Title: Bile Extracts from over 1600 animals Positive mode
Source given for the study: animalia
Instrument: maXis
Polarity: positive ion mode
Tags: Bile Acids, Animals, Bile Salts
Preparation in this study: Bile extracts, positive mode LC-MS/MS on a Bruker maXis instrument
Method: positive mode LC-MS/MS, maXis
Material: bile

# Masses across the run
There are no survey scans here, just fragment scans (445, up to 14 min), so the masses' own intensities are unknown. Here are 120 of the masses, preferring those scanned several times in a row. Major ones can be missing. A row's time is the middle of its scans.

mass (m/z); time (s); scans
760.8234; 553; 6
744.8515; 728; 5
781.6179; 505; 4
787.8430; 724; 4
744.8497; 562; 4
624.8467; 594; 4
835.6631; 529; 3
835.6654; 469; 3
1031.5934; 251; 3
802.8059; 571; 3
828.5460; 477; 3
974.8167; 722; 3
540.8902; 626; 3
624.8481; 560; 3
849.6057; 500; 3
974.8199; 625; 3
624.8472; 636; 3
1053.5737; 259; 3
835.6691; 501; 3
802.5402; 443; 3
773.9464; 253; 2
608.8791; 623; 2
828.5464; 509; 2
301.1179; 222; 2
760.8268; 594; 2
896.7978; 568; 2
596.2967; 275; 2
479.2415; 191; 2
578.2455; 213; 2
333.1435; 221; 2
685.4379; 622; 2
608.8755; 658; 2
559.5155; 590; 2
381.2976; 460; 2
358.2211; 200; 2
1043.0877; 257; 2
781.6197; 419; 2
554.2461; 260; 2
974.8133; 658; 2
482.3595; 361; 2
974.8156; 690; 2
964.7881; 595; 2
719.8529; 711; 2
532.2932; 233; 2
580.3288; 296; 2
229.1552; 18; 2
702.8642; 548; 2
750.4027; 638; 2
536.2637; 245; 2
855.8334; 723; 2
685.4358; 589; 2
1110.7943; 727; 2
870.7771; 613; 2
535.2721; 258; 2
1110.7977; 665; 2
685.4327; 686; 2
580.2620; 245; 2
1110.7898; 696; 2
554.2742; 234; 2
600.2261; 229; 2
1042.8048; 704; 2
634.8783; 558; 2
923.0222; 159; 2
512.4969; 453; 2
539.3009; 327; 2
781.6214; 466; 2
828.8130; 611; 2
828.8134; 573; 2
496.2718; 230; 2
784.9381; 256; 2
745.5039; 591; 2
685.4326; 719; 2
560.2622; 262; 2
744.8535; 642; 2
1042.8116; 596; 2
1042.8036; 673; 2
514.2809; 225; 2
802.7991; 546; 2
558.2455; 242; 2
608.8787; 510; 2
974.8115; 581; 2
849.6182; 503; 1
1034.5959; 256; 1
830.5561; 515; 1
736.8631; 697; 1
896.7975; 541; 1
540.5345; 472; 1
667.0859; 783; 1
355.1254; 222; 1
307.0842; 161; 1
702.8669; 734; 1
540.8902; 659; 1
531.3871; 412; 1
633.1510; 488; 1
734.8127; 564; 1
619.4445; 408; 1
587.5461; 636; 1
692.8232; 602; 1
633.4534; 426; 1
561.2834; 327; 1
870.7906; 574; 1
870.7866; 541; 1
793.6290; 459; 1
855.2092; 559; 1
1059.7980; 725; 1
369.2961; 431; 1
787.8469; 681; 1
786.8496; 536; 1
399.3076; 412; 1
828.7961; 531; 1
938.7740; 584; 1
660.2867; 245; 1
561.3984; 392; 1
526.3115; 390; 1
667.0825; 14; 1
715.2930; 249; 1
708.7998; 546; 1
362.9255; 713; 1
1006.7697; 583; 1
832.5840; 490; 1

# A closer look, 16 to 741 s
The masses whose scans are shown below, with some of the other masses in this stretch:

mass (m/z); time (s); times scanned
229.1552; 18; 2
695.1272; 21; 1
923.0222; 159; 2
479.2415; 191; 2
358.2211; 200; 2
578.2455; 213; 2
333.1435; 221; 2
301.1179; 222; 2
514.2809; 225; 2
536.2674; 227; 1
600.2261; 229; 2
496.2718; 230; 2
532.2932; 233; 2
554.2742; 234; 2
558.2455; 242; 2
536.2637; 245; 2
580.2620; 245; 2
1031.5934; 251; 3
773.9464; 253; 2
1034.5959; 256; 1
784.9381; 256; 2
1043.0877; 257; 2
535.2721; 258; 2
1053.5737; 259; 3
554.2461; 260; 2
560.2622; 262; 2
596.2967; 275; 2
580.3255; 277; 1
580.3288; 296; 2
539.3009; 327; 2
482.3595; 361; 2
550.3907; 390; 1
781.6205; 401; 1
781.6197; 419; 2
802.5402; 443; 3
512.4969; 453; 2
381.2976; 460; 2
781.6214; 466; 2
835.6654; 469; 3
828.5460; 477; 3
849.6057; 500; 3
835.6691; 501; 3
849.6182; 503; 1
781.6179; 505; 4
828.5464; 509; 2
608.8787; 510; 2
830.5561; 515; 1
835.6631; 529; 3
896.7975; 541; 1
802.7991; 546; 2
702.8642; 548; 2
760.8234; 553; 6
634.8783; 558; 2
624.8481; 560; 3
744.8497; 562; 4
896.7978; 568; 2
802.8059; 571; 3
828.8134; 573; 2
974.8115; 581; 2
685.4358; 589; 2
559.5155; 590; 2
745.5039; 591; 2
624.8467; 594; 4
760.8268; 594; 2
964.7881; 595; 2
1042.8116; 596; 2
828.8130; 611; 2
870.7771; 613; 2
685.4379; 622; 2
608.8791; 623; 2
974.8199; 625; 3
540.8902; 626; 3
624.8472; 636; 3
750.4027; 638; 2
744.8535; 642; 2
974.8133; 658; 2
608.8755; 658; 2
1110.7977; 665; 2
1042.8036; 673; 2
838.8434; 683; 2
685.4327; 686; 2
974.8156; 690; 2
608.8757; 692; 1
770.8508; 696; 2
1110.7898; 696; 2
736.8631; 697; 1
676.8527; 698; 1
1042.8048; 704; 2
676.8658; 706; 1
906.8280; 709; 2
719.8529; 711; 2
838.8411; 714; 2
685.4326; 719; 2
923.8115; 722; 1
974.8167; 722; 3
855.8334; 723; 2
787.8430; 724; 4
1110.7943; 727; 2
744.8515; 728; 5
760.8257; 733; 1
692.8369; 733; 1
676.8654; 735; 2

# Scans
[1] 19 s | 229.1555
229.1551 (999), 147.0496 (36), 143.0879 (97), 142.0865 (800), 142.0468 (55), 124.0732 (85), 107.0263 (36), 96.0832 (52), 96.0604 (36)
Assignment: Tentatively Tmap, CC(C(=O)N1CCCC1C(=O)[O-])[N+](C)(C)C (C11H20N2O3, [M+H]+). A better scan would help confirm this.
Annotated peaks:
  142.0865 C7H12NO2+
  229.1551 C11H21N2O3+ (precursor)
Structure candidates for C11H20N2O3 [M+H]+, most likely first:
  Tmap, CC(C(=O)N1CCCC1C(=O)[O-])[N+](C)(C)C: 0.67
  none of these: 0.33

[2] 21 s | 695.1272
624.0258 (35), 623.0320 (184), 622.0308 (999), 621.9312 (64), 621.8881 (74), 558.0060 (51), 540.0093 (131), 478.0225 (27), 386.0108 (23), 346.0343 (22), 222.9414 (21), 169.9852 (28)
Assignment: Tentative composition C20H29N10O14P2+. Another ion of the same compound would help confirm this.

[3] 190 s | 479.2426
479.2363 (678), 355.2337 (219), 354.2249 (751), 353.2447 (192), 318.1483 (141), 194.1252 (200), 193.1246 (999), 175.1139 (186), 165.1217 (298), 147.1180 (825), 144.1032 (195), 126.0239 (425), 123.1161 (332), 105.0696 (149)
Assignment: Low-mass fragments fit 165.1217 C6H17N2O3+, 144.1032 C7H14NO2+. No confident formula. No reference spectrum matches.

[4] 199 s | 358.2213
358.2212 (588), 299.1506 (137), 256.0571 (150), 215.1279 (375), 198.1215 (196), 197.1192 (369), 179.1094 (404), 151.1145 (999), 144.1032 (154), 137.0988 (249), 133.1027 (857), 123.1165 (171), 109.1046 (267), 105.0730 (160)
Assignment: Neutral losses: C3H9N to 299.1506. Low-mass fragments fit 144.1032 C7H14NO2+. No confident formula. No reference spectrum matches.

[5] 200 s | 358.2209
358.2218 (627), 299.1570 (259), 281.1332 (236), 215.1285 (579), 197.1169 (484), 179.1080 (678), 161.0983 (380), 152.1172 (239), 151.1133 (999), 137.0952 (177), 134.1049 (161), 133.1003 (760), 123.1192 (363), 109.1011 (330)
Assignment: Low-mass fragments fit 109.1011 C8H13+. No confident formula. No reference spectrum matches.

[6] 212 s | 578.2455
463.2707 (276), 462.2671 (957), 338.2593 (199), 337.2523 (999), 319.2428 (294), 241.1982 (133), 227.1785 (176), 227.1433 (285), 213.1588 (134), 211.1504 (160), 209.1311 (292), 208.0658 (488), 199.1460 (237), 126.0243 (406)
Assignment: Tentatively 3-Sulfocholyltaurine, CC(CCC(=O)NCCS(=O)(=O)O)C1CCC2C3C(O)CC4CC(OS(=O)(=O)O)CCC4(C)C3CC(O)C12C or a related isomer (C26H45NO10S2, [M+H-H2O]+).
Annotated peaks:
  199.1460 C15H19+
  209.1311 C16H17+
  211.1504 C13H23S+
  227.1433 C16H19O+
  227.1785 C17H23+
  241.1982 C15H29S+
Structure candidates, most likely first:
  3-Sulfocholyltaurine, CC(CCC(=O)NCCS(=O)(=O)O)C1CCC2C3C(O)CC4CC(OS(=O)(=O)O)CCC4(C)C3CC(O)C12C as [M+H-H2O]+: 0.39
  CC(CCC(=O)NCCS(=O)(=O)O)C1CCC2C3C(O)C=C4CC(OS(=O)(=O)O)CCC4(C)C3CCC12C as [M+H]+: 0.06
  CC(CCC(=O)NCCS(=O)(=O)O)C1CCC2C3C(OS(=O)(=O)O)CC4CC(O)CCC4(C)C3CC(O)C12C as [M+H-H2O]+: 0.05
  none of these: 0.50

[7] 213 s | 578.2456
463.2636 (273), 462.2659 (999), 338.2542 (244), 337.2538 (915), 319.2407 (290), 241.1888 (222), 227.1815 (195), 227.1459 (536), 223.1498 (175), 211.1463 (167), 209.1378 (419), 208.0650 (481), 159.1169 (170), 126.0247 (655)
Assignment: Tentatively 3-Sulfocholyltaurine, CC(CCC(=O)NCCS(=O)(=O)O)C1CCC2C3C(O)CC4CC(OS(=O)(=O)O)CCC4(C)C3CC(O)C12C or a related isomer (C26H45NO10S2, [M+H-H2O]+).
Annotated peaks:
  159.1169 C12H15+
  208.0650 C7H14NO4S+
  209.1378 C9H21O5+
  211.1463 C16H19+
  227.1459 C13H23OS+
  227.1815 C14H27S+
  319.2407 C24H31+
Structure candidates, most likely first:
  3-Sulfocholyltaurine, CC(CCC(=O)NCCS(=O)(=O)O)C1CCC2C3C(O)CC4CC(OS(=O)(=O)O)CCC4(C)C3CC(O)C12C as [M+H-H2O]+: 0.39
  CC(CCC(=O)NCCS(=O)(=O)O)C1CCC2C3C(O)C=C4CC(OS(=O)(=O)O)CCC4(C)C3CCC12C as [M+H]+: 0.06
  CC(CCC(=O)NCCS(=O)(=O)O)C1CCC2C3C(OS(=O)(=O)O)CC4CC(O)CCC4(C)C3CC(O)C12C as [M+H-H2O]+: 0.05
  none of these: 0.50

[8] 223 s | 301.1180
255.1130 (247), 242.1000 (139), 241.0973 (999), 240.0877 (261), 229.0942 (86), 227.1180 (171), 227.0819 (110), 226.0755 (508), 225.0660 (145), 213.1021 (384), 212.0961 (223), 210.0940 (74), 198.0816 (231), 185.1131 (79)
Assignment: C16H17N2O4+; most likely C16H16N2O4 as [M+H]+. No structure assigned.
Annotated peaks:
  213.1021 C13H13N2O+
  225.0660 C13H9N2O2+
  227.1180 C14H15N2O+
  241.0973 C14H13N2O2+
  255.1130 C15H15N2O2+

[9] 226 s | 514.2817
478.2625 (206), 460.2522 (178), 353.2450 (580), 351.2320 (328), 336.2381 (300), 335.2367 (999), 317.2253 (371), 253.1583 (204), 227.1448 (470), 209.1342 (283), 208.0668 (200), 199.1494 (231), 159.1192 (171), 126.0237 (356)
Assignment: Tentatively 7-oxo-taurodeoxycholate, CC(CCC(=O)NCCS(=O)(=O)O)C1CCC2C3C(=O)CC4CC(O)CCC4(C)C3CC(O)C12C (C26H43NO7S, [M+H]+).
Annotated peaks:
  159.1192 C9H19S+
  209.1342 C13H21S+
  253.1583 C18H21O+
  317.2253 C24H29+
  353.2450 C24H33O2+
  460.2522 C26H38NO4S+
  478.2625 C26H40NO5S+
Structure candidates for C26H43NO7S [M+H]+, most likely first:
  7-oxo-taurodeoxycholate, CC(CCC(=O)NCCS(=O)(=O)O)C1CCC2C3C(=O)CC4CC(O)CCC4(C)C3CC(O)C12C: 0.67
  none of these: 0.33

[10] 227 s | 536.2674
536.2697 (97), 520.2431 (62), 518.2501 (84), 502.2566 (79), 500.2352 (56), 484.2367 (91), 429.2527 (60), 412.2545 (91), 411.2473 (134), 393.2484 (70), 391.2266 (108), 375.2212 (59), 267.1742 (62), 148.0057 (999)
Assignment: Tentative composition C26H43NNaO7S+.
Annotated peaks:
  148.0057 C4H6NO3S+
  375.2212 C19H35O5S+
  411.2473 C24H36NaO4+
  412.2545 C22H38NO4S+
  518.2501 C26H41NNaO6S+
  536.2697 C26H43NNaO7S+ (precursor)

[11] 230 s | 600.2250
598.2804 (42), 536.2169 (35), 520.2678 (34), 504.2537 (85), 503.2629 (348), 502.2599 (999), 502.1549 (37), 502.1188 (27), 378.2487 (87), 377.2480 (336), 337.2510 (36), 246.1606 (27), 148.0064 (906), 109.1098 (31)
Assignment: C26H43NNaO9S2+; most likely C26H43NO9S2 as [M+Na]+. No structure assigned. Another ion of the same compound would help confirm this.
Annotated peaks:
  148.0064 C4H6NO3S+
  502.2599 C26H41NNaO5S+
  504.2537 C25H39NNaO8+

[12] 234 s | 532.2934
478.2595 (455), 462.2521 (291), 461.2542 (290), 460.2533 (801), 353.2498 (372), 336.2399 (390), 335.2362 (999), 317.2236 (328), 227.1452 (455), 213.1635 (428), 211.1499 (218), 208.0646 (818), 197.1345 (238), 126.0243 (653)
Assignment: Tentatively CC(CCC(=O)NCCS(=O)(=O)O)C1CCC2C3C(O)CC4C(O)C(O)CCC4(C)C3CC(O)C12C or a related isomer (C26H45NO8S, [M+H]+).
Annotated peaks:
  197.1345 C12H21S+
  208.0646 C7H14NO4S+
  211.1499 C13H23S+
  213.1635 C16H21+
  227.1452 C13H23OS+
  317.2236 C24H29+
  335.2362 C24H31O+
  460.2533 C26H38NO4S+
  462.2521 C22H40NO7S+
  478.2595 C26H40NO5S+

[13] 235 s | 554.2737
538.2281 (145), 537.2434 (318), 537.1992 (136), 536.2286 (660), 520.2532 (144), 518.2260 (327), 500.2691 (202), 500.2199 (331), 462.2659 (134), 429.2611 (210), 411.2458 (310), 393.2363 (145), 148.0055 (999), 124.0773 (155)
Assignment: Appears at about the same time as scan 12, and the two masses fit one molecule, C26H45NO8S, as [M+H]+ there and [M+Na]+ here. That would make the ion C26H45NNaO8S+.
Annotated peaks:
  148.0055 C4H6NO3S+
  537.2434 C26H42NaO8S+

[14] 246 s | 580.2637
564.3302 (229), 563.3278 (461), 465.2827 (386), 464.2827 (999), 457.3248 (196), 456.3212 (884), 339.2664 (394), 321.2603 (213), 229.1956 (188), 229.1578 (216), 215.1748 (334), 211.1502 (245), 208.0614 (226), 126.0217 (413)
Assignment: Tentatively Taurochenodeoxycholic acid 3-sulfate, CC(CCC(=O)NCCS(=O)(=O)O)C1CCC2C3C(O)CC4CC(OS(=O)(=O)O)CCC4(C)C3CCC12C or a related isomer (C26H45NO9S2, [M+H]+).
Annotated peaks:
  126.0217 C2H8NO3S+
  211.1502 C13H23S+
  229.1578 C16H21O+
  229.1956 C17H25+
  339.2664 C24H35O+
Structure candidates for C26H45NO9S2 [M+H]+, most likely first:
  Taurochenodeoxycholic acid 3-sulfate, CC(CCC(=O)NCCS(=O)(=O)O)C1CCC2C3C(O)CC4CC(OS(=O)(=O)O)CCC4(C)C3CCC12C: 0.11
  taurodeoxycholic acid 3-sulfate, CC(CCC(=O)NCCS(=O)(=O)O)C1CCC2C3CCC4CC(OS(=O)(=O)O)CCC4(C)C3CC(O)C12C: 0.10
  Taurochenodeoxycholic acid 7-sulfate, CC(CCC(=O)NCCS(=O)(=O)O)C1CCC2C3C(OS(=O)(=O)O)CC4CC(O)CCC4(C)C3CCC12C: 0.04
  none of these: 0.75

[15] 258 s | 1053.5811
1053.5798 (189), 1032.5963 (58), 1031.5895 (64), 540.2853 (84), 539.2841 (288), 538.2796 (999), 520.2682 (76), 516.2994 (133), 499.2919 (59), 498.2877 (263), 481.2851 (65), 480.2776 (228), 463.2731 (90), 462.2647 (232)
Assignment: Ion formula C52H90N2NaO14S2+; adduct and structure open. Some main peaks are unassigned, so the spectrum may be mixed.

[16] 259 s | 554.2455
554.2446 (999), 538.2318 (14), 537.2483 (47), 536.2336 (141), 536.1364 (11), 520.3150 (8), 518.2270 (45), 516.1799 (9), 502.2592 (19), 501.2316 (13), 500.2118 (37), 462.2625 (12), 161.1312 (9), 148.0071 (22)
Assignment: Tentative composition C29H36N3O8+. A better scan would help confirm this.
Annotated peaks:
  161.1312 C12H17+
  518.2270 C29H32N3O6+
  536.2336 C29H34N3O7+
  554.2446 C29H36N3O8+ (precursor)

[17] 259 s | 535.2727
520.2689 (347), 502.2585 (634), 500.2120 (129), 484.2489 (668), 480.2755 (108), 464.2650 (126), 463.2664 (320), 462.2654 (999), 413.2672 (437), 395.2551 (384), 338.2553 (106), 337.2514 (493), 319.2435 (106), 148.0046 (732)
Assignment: Tentative composition C27H44NaO7S+. Another ion of the same compound would help confirm this.

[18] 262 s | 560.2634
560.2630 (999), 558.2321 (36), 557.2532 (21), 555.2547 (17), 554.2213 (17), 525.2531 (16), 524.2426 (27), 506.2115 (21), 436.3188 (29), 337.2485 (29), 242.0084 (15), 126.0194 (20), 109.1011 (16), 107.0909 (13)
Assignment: Neutral losses: 2 H2O to 524.2426. Low-mass fragments fit 109.1011 C8H13+. No confident formula. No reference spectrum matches.

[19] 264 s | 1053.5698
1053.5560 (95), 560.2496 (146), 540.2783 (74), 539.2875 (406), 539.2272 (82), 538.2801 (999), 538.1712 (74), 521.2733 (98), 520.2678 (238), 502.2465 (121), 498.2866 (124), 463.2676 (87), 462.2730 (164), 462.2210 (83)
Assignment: Ion formula C52H90N2NaO14S2+; adduct and structure open. Some main peaks are unassigned, so the spectrum may be mixed.

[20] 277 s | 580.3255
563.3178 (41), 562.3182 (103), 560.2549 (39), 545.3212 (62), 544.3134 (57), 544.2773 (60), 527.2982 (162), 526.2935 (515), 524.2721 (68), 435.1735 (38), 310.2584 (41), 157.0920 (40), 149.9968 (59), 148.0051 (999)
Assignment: C29H51NNaO7S+; most likely C29H51NO7S as [M+Na]+. No structure assigned.
Annotated peaks:
  149.9968 C5H5NNaOS+
  310.2584 C19H36NS+
  562.3182 C29H49NNaO6S+

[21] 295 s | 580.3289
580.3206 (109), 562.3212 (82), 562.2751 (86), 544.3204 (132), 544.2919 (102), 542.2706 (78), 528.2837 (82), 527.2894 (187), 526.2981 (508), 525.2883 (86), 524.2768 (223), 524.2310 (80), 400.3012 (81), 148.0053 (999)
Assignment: Tentative composition C29H51NNaO7S+.
Annotated peaks:
  148.0053 C4H6NO3S+
  562.3212 C29H49NNaO6S+
  580.3206 C29H51NNaO7S+ (precursor)

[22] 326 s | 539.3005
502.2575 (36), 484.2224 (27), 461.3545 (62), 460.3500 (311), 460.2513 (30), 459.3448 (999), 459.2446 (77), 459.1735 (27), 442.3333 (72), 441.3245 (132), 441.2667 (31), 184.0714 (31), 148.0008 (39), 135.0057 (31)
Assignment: C27H48NaO7S+; most likely C27H48O7S as [M+Na]+. No structure assigned.
Annotated peaks:
  441.3245 C25H45O6+
  459.2446 C23H39O7S+
  459.3448 C27H48NaO4+

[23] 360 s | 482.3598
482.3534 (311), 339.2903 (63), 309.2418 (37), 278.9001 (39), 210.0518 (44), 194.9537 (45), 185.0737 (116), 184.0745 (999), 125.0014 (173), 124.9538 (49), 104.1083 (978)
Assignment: Ion formula C24H53NO6P+; adduct and structure open.
Annotated peaks:
  104.1083 C5H14NO+
  210.0518 C6H13NO5P+
  339.2903 C21H39O3+

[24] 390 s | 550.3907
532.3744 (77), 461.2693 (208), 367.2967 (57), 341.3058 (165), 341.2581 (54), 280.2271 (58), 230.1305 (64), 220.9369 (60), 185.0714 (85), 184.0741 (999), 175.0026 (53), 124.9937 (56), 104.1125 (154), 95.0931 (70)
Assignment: Probably LPC 20:1, C28H56NO7P, as [M+H]+. A better scan would help confirm this.
Annotated peaks:
  280.2271 C17H30NO2+
  341.3058 C21H41O3+
  532.3744 C28H55NO6P+

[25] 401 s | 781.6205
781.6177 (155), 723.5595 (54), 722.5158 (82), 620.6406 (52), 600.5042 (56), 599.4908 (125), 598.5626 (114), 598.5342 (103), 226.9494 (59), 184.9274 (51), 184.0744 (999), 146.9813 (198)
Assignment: C45H86N2O6P+; most likely C45H85N2O6P as [M+H]+. No structure assigned.
Annotated peaks:
  599.4908 C34H68N2O4P+
  781.6177 C45H86N2O6P+ (precursor)

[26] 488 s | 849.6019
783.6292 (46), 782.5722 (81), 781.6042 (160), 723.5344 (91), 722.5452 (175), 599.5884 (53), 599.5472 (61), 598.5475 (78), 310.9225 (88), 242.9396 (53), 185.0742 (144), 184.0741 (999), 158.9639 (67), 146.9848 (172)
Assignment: Tentatively the lipid PC 40:7 (C48H82NO8P, [M+NH4]+). Another ion of the same compound would help confirm this.
Annotated peaks:
  146.9848 C4H4O4P+
  722.5452 C42H77NO6P+
  723.5344 C42H76O7P+
  782.5722 C44H81NO8P+

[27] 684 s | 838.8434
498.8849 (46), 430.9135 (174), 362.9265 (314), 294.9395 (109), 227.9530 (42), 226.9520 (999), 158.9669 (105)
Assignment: Likely salt cluster ion.

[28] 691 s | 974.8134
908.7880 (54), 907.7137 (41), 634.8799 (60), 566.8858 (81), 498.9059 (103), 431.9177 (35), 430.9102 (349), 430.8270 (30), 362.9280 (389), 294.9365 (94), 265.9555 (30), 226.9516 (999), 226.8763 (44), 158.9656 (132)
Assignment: Likely salt cluster ion.

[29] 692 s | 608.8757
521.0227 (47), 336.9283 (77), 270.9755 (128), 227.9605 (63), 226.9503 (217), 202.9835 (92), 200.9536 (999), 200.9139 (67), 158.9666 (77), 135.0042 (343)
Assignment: Likely inorganic or metal-containing ion.

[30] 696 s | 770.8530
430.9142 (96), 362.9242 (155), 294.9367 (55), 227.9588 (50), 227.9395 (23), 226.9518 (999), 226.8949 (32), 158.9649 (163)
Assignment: Likely salt cluster ion. A better scan would help confirm this.

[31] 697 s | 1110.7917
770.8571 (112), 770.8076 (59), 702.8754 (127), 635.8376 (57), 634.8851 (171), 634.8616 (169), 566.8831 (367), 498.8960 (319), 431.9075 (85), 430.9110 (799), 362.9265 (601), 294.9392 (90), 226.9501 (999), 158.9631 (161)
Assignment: Likely salt cluster ion.

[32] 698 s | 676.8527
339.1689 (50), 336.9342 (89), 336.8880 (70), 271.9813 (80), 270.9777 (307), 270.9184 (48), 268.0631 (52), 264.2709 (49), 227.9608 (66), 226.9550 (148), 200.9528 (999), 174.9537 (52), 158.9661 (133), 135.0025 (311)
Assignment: Likely inorganic or metal-containing ion.

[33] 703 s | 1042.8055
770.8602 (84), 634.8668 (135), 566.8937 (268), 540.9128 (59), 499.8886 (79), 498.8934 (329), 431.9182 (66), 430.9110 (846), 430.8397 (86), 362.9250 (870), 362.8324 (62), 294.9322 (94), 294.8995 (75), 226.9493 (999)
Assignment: Likely salt cluster ion.

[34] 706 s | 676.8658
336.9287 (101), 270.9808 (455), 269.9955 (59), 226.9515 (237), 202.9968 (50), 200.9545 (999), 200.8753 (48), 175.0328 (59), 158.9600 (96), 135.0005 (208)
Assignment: Likely inorganic or metal-containing ion.

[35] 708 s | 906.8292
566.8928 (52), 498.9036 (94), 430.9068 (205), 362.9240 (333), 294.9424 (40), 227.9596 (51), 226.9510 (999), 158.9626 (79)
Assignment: Likely salt cluster ion.

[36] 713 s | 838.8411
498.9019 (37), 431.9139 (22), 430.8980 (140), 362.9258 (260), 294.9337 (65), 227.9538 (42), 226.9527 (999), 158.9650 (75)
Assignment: Likely salt cluster ion.

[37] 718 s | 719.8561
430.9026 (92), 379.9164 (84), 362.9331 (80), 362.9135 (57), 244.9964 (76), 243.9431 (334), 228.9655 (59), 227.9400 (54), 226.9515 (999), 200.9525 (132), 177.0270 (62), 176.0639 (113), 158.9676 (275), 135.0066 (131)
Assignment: Reads as salt cluster ion (C9H9NO21Na11+). A better scan would help confirm this.

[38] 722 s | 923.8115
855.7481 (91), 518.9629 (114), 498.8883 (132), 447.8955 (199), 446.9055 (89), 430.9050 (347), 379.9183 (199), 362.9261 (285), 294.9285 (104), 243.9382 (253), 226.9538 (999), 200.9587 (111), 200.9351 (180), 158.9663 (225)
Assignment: Reads as salt cluster ion (C13H16NO24Na12K2+). A better scan would help confirm this.

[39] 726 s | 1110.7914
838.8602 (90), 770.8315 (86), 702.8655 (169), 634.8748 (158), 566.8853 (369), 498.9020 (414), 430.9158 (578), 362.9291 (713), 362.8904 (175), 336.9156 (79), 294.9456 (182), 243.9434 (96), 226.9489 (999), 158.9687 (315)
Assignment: Likely salt cluster ion.

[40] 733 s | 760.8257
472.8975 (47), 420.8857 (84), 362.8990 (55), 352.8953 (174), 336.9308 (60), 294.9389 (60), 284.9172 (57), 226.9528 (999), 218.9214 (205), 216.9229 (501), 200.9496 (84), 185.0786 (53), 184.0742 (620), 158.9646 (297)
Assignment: Reads as salt cluster ion (C10H10O20ClNa12+).

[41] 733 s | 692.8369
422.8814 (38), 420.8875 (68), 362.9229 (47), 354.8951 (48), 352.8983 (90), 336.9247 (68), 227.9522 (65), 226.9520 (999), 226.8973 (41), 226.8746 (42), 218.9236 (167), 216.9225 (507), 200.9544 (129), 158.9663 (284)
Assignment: Likely inorganic or metal-containing ion.

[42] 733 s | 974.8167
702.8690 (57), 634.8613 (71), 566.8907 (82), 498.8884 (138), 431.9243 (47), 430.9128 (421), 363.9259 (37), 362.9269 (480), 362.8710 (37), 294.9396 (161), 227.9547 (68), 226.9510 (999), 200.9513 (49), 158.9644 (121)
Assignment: Likely salt cluster ion.

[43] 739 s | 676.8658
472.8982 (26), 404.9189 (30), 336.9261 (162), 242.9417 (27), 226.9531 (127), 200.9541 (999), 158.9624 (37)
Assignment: Likely inorganic or metal-containing ion.

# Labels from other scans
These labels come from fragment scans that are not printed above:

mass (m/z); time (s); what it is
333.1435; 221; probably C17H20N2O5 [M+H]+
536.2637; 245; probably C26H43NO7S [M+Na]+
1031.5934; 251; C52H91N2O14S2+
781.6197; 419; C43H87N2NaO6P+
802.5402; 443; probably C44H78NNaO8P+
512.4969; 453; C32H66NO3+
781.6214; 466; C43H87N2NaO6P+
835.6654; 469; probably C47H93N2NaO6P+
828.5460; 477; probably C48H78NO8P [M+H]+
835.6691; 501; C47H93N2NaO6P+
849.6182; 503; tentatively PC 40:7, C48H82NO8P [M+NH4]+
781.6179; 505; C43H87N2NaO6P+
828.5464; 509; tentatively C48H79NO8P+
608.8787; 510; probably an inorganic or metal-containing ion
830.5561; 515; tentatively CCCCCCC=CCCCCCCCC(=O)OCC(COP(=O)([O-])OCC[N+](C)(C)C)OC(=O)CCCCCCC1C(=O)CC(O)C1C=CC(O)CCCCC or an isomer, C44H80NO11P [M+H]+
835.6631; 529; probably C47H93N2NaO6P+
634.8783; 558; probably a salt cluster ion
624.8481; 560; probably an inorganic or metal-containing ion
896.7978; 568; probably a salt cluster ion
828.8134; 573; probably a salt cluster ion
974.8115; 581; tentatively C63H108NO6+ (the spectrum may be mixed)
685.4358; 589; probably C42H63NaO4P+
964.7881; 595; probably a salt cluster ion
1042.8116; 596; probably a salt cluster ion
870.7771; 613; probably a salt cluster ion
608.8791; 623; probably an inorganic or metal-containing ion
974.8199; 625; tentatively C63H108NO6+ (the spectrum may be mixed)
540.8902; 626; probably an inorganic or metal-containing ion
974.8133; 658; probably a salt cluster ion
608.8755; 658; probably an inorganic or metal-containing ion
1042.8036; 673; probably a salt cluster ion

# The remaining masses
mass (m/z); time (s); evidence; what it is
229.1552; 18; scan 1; tentatively Tmap, C11H20N2O3 [M+H]+
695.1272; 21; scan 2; tentatively C20H29N10O14P2+
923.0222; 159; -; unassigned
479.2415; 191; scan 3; unassigned
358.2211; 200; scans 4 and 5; unassigned
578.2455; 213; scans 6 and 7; tentatively 3-Sulfocholyltaurine or an isomer, C26H45NO10S2 [M+H-H2O]+
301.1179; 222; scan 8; probably C16H16N2O4 [M+H]+
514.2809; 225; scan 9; tentatively 7-oxo-taurodeoxycholate, C26H43NO7S [M+H]+
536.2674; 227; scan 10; tentatively C26H43NNaO7S+
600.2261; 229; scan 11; probably C26H43NO9S2 [M+Na]+
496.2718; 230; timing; probably [M+H-2H2O]+ of the molecule that gives 532.2932 (C26H45NO8S)
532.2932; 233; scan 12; tentatively CC(CCC(=O)NCCS(=O)(=O)O)C1CCC2C3C(O)CC4C(O)C(O)CCC4(C)C3CC(O)C12C or an isomer, C26H45NO8S [M+H]+
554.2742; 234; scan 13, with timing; probably [M+Na]+ of the molecule that gives 532.2932 (C26H45NO8S)
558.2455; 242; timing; probably [M+2Na-H]+ of the molecule that gives 536.2637 (C26H43NO7S)
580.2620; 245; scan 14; tentatively Taurochenodeoxycholic acid 3-sulfate or an isomer, C26H45NO9S2 [M+H]+
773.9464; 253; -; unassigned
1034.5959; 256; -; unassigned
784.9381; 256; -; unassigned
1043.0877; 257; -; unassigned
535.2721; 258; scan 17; tentatively C27H44NaO7S+
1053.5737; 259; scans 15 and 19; probably C52H90N2NaO14S2+ (the spectrum may be mixed)
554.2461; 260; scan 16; tentatively C29H36N3O8+
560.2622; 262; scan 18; unassigned
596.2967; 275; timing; probably [M+K]+ of the molecule that gives 580.3255 (C29H51NO7S)
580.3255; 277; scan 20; probably C29H51NO7S [M+Na]+
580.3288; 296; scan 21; tentatively C29H51NNaO7S+
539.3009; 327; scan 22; probably C27H48O7S [M+Na]+
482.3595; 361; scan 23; C24H53NO6P+
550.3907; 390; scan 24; likely LPC 20:1, C28H56NO7P [M+H]+
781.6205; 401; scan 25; probably C45H85N2O6P [M+H]+
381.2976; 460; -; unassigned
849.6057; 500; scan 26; tentatively PC 40:7, C48H82NO8P [M+NH4]+
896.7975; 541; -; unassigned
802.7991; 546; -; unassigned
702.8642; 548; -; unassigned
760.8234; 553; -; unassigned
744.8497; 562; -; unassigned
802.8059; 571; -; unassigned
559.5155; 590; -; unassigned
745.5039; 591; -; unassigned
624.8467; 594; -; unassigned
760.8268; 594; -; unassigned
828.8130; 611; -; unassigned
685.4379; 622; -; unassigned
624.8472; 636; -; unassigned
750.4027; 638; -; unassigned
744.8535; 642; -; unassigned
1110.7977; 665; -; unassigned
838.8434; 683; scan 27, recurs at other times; probably a salt cluster ion (perhaps background, or a peak's tail)
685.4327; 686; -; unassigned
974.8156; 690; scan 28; probably a salt cluster ion
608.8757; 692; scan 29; probably an inorganic or metal-containing ion
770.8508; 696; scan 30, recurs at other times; probably a salt cluster ion (perhaps background, or a peak's tail)
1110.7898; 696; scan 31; probably a salt cluster ion
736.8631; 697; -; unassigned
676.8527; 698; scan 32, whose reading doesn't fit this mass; unassigned
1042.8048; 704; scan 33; probably a salt cluster ion
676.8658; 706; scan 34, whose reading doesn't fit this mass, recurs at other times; unassigned (perhaps background, or a peak's tail)
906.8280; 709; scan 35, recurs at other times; probably a salt cluster ion (perhaps background, or a peak's tail)
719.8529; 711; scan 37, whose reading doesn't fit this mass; unassigned
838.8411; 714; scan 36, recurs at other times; probably a salt cluster ion (perhaps background, or a peak's tail)
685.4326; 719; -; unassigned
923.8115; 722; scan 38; probably a salt cluster ion
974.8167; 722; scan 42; probably a salt cluster ion
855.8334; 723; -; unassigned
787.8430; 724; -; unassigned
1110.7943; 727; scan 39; probably a salt cluster ion
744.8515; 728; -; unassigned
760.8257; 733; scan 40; probably a salt cluster ion
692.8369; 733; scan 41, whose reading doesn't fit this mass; unassigned
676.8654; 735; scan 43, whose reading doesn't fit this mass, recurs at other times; unassigned (perhaps background, or a peak's tail)

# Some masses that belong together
- At 233 s, 3 masses probably come from one molecule, tentatively CC(CCC(=O)NCCS(=O)(=O)O)C1CCC2C3C(O)CC4C(O)C(O)CCC4(C)C3CC(O)C12C or an isomer (C26H45NO8S): 532.2932 [M+H]+, 554.2742 [M+Na]+ and 496.2718 [M+H-2H2O]+.
- At 245 s, 2 masses probably come from one molecule, C26H43NO7S: 536.2637 [M+Na]+ and 558.2455 [M+2Na-H]+.
- At 277 s, 2 masses probably come from one molecule, C29H51NO7S: 580.3255 [M+Na]+ and 596.2967 [M+K]+.